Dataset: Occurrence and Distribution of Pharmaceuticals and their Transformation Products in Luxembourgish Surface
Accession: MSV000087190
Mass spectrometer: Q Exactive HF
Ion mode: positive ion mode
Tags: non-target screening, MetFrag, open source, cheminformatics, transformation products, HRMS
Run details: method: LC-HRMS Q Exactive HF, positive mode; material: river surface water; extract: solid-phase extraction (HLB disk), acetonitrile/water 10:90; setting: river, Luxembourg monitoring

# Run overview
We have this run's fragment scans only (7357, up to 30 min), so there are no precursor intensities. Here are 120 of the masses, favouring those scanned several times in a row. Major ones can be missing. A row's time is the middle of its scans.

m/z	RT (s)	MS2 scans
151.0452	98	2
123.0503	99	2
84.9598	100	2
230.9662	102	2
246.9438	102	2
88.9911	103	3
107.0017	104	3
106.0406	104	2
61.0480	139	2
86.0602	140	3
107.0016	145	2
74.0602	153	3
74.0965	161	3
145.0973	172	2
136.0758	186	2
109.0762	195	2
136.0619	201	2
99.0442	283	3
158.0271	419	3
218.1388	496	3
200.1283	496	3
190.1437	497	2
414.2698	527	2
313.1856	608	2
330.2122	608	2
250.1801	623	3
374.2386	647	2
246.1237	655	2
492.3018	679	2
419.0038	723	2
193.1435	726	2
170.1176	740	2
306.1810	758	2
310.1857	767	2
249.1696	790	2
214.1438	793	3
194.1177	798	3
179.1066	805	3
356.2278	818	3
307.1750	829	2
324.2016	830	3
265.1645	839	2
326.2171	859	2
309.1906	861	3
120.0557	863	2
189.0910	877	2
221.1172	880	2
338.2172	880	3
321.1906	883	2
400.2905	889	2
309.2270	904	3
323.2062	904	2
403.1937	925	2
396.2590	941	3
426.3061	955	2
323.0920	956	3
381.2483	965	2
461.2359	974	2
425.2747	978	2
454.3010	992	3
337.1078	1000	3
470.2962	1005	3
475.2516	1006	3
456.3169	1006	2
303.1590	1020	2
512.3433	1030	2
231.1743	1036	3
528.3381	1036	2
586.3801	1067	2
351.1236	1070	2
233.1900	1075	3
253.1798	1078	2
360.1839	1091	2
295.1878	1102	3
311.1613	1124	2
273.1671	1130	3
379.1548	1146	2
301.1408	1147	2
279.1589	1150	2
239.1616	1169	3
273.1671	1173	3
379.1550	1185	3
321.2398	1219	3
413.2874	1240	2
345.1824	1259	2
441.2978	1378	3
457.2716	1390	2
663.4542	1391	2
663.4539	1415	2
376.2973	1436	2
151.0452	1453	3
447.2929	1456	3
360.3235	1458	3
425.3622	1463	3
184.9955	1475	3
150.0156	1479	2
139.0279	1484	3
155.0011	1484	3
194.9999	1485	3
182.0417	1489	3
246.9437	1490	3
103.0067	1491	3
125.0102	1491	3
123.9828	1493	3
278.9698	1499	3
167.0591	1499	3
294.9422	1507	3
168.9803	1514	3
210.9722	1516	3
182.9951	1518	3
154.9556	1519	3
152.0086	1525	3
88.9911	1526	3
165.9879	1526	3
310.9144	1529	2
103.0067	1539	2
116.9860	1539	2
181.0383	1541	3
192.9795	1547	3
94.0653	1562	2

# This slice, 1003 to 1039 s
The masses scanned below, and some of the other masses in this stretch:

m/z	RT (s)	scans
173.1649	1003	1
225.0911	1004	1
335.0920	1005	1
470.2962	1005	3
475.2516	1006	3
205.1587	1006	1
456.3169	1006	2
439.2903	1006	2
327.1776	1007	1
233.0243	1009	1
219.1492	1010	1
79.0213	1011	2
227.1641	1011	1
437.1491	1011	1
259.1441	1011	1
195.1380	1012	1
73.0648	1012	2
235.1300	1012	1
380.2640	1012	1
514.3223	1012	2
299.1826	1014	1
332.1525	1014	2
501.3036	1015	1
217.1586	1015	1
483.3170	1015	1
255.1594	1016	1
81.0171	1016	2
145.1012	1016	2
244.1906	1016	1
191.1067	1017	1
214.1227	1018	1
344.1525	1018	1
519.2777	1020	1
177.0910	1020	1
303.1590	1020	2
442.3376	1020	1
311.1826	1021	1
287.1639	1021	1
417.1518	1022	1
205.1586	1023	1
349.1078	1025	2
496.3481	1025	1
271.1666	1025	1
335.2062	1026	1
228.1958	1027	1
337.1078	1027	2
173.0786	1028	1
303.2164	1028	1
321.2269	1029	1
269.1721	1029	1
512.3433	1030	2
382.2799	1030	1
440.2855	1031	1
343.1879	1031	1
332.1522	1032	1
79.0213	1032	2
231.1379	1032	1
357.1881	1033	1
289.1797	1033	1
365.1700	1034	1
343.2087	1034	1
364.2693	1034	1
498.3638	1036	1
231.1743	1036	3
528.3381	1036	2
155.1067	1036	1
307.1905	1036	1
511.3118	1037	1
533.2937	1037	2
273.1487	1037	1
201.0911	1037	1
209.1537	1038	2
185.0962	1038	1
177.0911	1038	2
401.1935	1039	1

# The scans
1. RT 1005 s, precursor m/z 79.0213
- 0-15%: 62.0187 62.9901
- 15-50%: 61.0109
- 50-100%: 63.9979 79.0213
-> Dimethyl sulfoxide, C[S+](C)[O-]; C2H6OS, [M+H]+. No standard was run. Estimated probability 0.90.
Possible structures for C2H6OS [M+H]+ (probability): Dimethyl sulfoxide, C[S+](C)[O-], p=90%; none of these, p=10%

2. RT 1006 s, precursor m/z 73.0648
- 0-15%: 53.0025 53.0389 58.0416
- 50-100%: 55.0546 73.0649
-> Likely formula C4H8O ([M+H]+, ion C4H9O+). Estimated probability 0.95.
Possible structures for C4H8O [M+H]+ (probability): Butanone, CCC(C)=O, p=47%; 2-methylpropanal, CC(C)C=O, p=11%; none of these, p=42%

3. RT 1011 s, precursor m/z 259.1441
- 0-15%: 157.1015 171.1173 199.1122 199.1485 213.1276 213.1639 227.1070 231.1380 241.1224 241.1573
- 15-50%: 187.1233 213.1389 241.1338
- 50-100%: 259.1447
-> Likely formula C15H18N2O2 ([M+H]+, ion C15H19N2O2+). Estimated probability 0.85.

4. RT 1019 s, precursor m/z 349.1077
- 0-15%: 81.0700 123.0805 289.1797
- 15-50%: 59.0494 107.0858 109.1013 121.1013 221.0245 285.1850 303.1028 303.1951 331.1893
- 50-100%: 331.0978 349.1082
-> Precursor loses H2O to 331.0978, CH2O2 to 303.1028. Low-mass fragments fit 123.0805 C8H11O+, 121.1013 C9H13+, 109.1013 C8H13+, 107.0858 C8H11+, 59.0494 C3H7O+.

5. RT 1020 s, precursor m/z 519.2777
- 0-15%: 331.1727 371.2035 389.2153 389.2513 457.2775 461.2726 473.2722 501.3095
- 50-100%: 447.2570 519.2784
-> Ion formula probably C23H44NaO11+. Estimated probability 0.79.

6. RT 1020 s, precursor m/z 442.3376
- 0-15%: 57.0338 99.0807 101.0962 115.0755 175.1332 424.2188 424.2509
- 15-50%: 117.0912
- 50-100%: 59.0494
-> [M+NH4]+ of C21H44O8, probably PPG (7), CC(O)COC(C)COC(C)COC(C)COC(C)COC(C)COC(C)CO. Estimated probability 0.86.
Possible structures for C21H44O8 [M+NH4]+ (probability): PPG (7), CC(O)COC(C)COC(C)COC(C)COC(C)COC(C)COC(C)CO, p=86%; CC(O)COCC(C)OCC(C)OCC(C)OCC(C)OCC(C)OCC(C)O, p=3%; none of these, p=11%

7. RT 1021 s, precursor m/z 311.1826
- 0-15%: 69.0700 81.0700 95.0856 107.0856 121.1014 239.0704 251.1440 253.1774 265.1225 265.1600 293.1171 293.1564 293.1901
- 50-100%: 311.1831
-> Ion formula probably C15H28NaO5+. This ion alone may not settle the call.

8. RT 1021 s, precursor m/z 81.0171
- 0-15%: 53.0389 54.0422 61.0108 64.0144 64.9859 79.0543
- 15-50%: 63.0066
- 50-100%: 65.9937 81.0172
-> Precursor loses H2O to 63.0066.

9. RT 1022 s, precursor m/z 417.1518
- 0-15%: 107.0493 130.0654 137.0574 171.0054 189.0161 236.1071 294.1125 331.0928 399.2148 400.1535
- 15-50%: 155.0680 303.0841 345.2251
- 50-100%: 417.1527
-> The ion is C20H26NaO8+. Estimated probability 0.96.

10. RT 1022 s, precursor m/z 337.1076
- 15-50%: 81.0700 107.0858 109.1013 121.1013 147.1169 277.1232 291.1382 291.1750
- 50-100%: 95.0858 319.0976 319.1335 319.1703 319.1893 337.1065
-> Precursor loses H2O to 319.0976. Low-mass fragments fit 121.1013 C9H13+, 109.1013 C8H13+, 107.0858 C8H11+, 95.0858 C7H11+, 81.0700 C6H9+.

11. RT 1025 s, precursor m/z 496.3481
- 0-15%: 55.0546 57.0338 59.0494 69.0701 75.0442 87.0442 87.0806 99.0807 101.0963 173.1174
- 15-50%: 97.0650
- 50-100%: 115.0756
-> Ion formula probably C24H50NO9+. Estimated probability 0.66.
Possible structures for C24H46O9 [M+NH4]+ (probability): CC(COCC1CO1)OCC(C)OCC(C)OCC(C)OCC(C)OCC(C)OCC1CO1, p=34%; none of these, p=66%

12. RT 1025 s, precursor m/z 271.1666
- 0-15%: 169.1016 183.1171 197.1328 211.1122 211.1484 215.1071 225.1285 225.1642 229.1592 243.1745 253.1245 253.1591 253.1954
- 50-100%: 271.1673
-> Likely formula C16H24O2 ([M+Na]+, ion C16H24NaO2+). This ion alone may not settle the call. Estimated probability 0.74.

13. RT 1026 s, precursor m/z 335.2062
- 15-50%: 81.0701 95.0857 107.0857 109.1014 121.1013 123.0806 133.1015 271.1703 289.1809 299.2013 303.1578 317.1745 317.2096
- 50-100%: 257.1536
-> Low-mass fragments fit 133.1015 C10H13+, 121.1013 C9H13+, 109.1014 C8H13+, 107.0857 C8H11+, 95.0857 C7H11+.

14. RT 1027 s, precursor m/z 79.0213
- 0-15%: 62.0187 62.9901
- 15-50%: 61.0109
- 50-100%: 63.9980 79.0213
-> Dimethyl sulfoxide, C[S+](C)[O-]; C2H6OS, [M+H]+. No standard was run. Estimated probability 0.90.
Possible structures for C2H6OS [M+H]+ (probability): Dimethyl sulfoxide, C[S+](C)[O-], p=90%; none of these, p=10%

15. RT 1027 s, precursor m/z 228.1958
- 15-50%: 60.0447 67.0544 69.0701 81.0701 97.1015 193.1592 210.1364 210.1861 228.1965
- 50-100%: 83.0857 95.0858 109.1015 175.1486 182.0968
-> Tentatively 13-aminotridec-8-enoic acid, NCCCCC=CCCCCCCC(=O)O or a related isomer (C13H25NO2, [M+H]+). Estimated probability 0.53.

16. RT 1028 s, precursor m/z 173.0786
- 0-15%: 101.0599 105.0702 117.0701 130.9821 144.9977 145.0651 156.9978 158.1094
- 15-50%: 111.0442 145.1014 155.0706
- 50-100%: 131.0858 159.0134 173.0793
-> Ion formula probably C6H14NaO4+. This ion alone may not settle the call.

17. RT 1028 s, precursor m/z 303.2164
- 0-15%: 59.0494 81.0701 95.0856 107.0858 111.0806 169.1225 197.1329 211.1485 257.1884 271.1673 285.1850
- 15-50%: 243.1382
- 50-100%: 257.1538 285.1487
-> Ion formula probably C16H31O5+. This spectrum alone may not be enough to confirm it. Much of the strong signal is not assigned to this ion.

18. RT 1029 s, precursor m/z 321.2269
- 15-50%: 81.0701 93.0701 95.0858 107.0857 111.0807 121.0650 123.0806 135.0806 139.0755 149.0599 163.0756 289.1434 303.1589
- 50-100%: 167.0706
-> Ion formula probably C16H33O6+. This spectrum alone may not be enough to confirm it. Estimated probability 0.61.

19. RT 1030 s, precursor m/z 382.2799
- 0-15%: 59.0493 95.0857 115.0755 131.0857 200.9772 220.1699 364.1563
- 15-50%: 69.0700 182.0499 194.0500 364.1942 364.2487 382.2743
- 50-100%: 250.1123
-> Ion formula probably C18H40NO7+. This ion alone may not settle the call. Much of the strong signal is not assigned to this ion.

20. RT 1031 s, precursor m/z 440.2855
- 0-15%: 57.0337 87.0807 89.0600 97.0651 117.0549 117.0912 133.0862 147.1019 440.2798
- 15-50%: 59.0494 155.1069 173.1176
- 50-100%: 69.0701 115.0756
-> Ion formula probably C20H42NO9+. Estimated probability 0.51.

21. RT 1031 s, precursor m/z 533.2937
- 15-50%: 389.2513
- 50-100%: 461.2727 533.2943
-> Likely formula C24H46O11 ([M+Na]+, ion C24H46NaO11+). Estimated probability 0.75.

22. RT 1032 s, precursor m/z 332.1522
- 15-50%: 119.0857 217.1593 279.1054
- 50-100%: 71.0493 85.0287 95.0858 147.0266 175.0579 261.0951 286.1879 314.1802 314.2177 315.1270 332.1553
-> Ion formula probably C15H26NO5S+. A better scan would help confirm this. Estimated probability 0.79.

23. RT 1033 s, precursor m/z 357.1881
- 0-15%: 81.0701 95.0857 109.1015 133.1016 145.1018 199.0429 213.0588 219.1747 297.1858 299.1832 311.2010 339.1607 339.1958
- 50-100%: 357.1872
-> Low-mass fragments fit 145.1018 C11H13+, 133.1016 C10H13+, 109.1015 C8H13+, 95.0857 C7H11+, 81.0701 C6H9+.

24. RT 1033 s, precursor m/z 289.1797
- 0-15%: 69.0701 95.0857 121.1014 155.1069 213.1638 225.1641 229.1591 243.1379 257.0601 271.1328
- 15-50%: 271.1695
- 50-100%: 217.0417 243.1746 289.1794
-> Likely formula C18H24O3 ([M+H]+, ion C18H25O3+). Estimated probability 0.84.

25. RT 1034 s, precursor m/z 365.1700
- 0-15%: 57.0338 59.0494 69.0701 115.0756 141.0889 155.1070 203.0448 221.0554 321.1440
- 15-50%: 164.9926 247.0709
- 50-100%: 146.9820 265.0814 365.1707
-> [M+Na]+ of C14H31O7P, probably bis(2-butoxyethyl) 2-hydroxyethyl phosphate, CCCCOCCOP(=O)(OCCO)OCCOCCCC. Estimated probability 0.74.
Possible structures for C14H31O7P [M+Na]+ (probability): bis(2-butoxyethyl) 2-hydroxyethyl phosphate, CCCCOCCOP(=O)(OCCO)OCCOCCCC, p=74%; none of these, p=26%

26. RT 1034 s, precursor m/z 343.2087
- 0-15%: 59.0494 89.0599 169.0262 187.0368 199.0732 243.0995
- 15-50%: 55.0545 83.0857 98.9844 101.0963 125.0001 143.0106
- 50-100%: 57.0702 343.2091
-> Low-mass fragments fit 101.0963 C6H13O+, 89.0599 C4H9O2+, 83.0857 C6H11+, 57.0702 C4H9+, 55.0545 C4H7+.

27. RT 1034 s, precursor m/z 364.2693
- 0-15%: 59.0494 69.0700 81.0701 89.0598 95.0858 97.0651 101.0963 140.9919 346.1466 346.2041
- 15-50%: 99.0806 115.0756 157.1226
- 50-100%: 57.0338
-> Likely formula C18H34O6 ([M+NH4]+, ion C18H38NO6+). Estimated probability 0.97.

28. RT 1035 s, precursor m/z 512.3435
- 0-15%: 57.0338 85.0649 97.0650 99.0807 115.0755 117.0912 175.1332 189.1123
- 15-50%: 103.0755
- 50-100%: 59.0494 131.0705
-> Ion formula probably C24H50NO10+. Estimated probability 0.64.

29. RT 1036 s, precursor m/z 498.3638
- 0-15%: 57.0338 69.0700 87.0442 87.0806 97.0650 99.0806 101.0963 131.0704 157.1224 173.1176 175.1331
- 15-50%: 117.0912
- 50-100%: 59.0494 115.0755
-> Likely formula C24H48O9 ([M+NH4]+, ion C24H52NO9+). Estimated probability 0.88.

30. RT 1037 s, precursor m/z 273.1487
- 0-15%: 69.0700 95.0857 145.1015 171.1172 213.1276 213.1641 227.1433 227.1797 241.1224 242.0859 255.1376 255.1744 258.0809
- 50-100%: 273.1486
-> The ion is C17H21O3+. Estimated probability 0.98.

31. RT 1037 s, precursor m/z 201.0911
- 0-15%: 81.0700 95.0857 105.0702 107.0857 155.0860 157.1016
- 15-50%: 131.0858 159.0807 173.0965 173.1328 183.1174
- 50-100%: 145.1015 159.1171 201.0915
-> The ion is C13H13O2+. Estimated probability 1.00.
Possible structures for C13H14O3 [M+H-H2O]+ (probability): Eupatoriochromene, CC(=O)c1cc2c(cc1O)OC(C)(C)C=C2, p=11%; none of these, p=89%

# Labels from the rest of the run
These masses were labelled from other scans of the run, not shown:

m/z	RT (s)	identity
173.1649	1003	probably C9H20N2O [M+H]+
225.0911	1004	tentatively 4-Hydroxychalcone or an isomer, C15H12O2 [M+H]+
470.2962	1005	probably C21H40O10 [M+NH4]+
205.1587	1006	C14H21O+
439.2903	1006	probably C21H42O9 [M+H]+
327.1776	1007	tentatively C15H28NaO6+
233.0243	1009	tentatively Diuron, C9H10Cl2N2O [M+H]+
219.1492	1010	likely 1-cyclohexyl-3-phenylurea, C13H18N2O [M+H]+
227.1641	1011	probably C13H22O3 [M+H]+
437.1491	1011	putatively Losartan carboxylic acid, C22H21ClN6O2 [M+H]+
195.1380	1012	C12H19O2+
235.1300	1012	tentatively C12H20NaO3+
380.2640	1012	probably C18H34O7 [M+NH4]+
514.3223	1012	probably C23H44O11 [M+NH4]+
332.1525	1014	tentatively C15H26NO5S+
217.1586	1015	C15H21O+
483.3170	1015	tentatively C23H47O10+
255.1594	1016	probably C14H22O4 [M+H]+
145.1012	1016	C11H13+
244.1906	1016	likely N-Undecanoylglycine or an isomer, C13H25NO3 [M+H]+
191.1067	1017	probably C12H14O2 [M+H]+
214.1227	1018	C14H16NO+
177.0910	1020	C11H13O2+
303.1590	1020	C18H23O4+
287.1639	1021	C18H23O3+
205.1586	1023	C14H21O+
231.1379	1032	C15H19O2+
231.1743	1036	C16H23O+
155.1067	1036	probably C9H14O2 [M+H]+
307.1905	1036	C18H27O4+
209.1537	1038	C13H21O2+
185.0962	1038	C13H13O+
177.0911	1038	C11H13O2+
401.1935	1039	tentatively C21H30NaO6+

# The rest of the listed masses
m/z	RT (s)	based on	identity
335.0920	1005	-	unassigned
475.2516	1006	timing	probably [M+Na]+ of the molecule that gives 470.2962 (C21H40O10)
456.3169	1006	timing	probably [M+NH4]+ of the molecule that gives 439.2903 (C21H42O9)
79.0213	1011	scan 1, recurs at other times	Dimethyl sulfoxide, C2H6OS [M+H]+, usually a lab contaminant (perhaps background, or a peak's tail)
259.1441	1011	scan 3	probably C15H18N2O2 [M+H]+
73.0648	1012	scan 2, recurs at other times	probably C4H8O [M+H]+ (perhaps background, or a peak's tail)
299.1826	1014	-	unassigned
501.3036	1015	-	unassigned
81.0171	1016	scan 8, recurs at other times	unassigned (perhaps background, or a peak's tail)
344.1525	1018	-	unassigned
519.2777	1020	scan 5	tentatively C23H44NaO11+
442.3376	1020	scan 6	likely PPG (7), C21H44O8 [M+NH4]+, usually a lab contaminant
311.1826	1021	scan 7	tentatively C15H28NaO5+
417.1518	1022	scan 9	C20H26NaO8+
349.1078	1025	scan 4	unassigned
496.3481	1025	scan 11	tentatively C24H50NO9+
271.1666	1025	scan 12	probably C16H24O2 [M+Na]+
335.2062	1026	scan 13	unassigned
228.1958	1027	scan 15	tentatively 13-aminotridec-8-enoic acid or an isomer, C13H25NO2 [M+H]+
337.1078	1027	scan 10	unassigned
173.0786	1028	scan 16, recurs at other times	tentatively C6H14NaO4+ (perhaps background, or a peak's tail)
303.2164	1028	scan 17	tentatively C16H31O5+ (the spectrum may be mixed)
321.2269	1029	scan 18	tentatively C16H33O6+
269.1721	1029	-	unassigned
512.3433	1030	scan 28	tentatively C24H50NO10+
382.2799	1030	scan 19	tentatively C18H40NO7+ (the spectrum may be mixed)
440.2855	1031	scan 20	tentatively C20H42NO9+
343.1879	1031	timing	probably [M+H]+ of the molecule that gives 365.1700 (likely bis(2-butoxyethyl) 2-hydroxyethyl phosphate), usually a lab contaminant
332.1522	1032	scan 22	tentatively C15H26NO5S+
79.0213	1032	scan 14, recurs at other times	Dimethyl sulfoxide, C2H6OS [M+H]+, usually a lab contaminant (perhaps background, or a peak's tail)
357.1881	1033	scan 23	unassigned
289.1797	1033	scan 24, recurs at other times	probably C18H24O3 [M+H]+ (perhaps background, or a peak's tail)
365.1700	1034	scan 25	likely bis(2-butoxyethyl) 2-hydroxyethyl phosphate, C14H31O7P [M+Na]+, usually a lab contaminant
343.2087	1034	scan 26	unassigned
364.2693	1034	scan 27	probably C18H34O6 [M+NH4]+
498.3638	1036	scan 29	probably C24H48O9 [M+NH4]+
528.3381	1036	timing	probably [M+NH4]+ of the molecule that gives 533.2937 (C24H46O11)
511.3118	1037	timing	probably [M+H]+ of the molecule that gives 533.2937 (C24H46O11)
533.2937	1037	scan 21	probably C24H46O11 [M+Na]+
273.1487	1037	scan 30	C17H21O3+
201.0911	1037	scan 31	C13H13O2+

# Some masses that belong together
- At 1005 s, 2 masses probably come from one molecule, C21H40O10: 470.2962 [M+NH4]+ and 475.2516 [M+Na]+.
- At 1006 s, 2 masses probably come from one molecule, C21H42O9: 439.2903 [M+H]+ and 456.3169 [M+NH4]+.
- At 1034 s, 2 masses probably come from one molecule, likely bis(2-butoxyethyl) 2-hydroxyethyl phosphate (C14H31O7P), usually a lab contaminant: 365.1700 [M+Na]+ and 343.1879 [M+H]+.
- At 1037 s, 3 masses probably come from one molecule, C24H46O11: 533.2937 [M+Na]+, 511.3118 [M+H]+ and 528.3381 [M+NH4]+.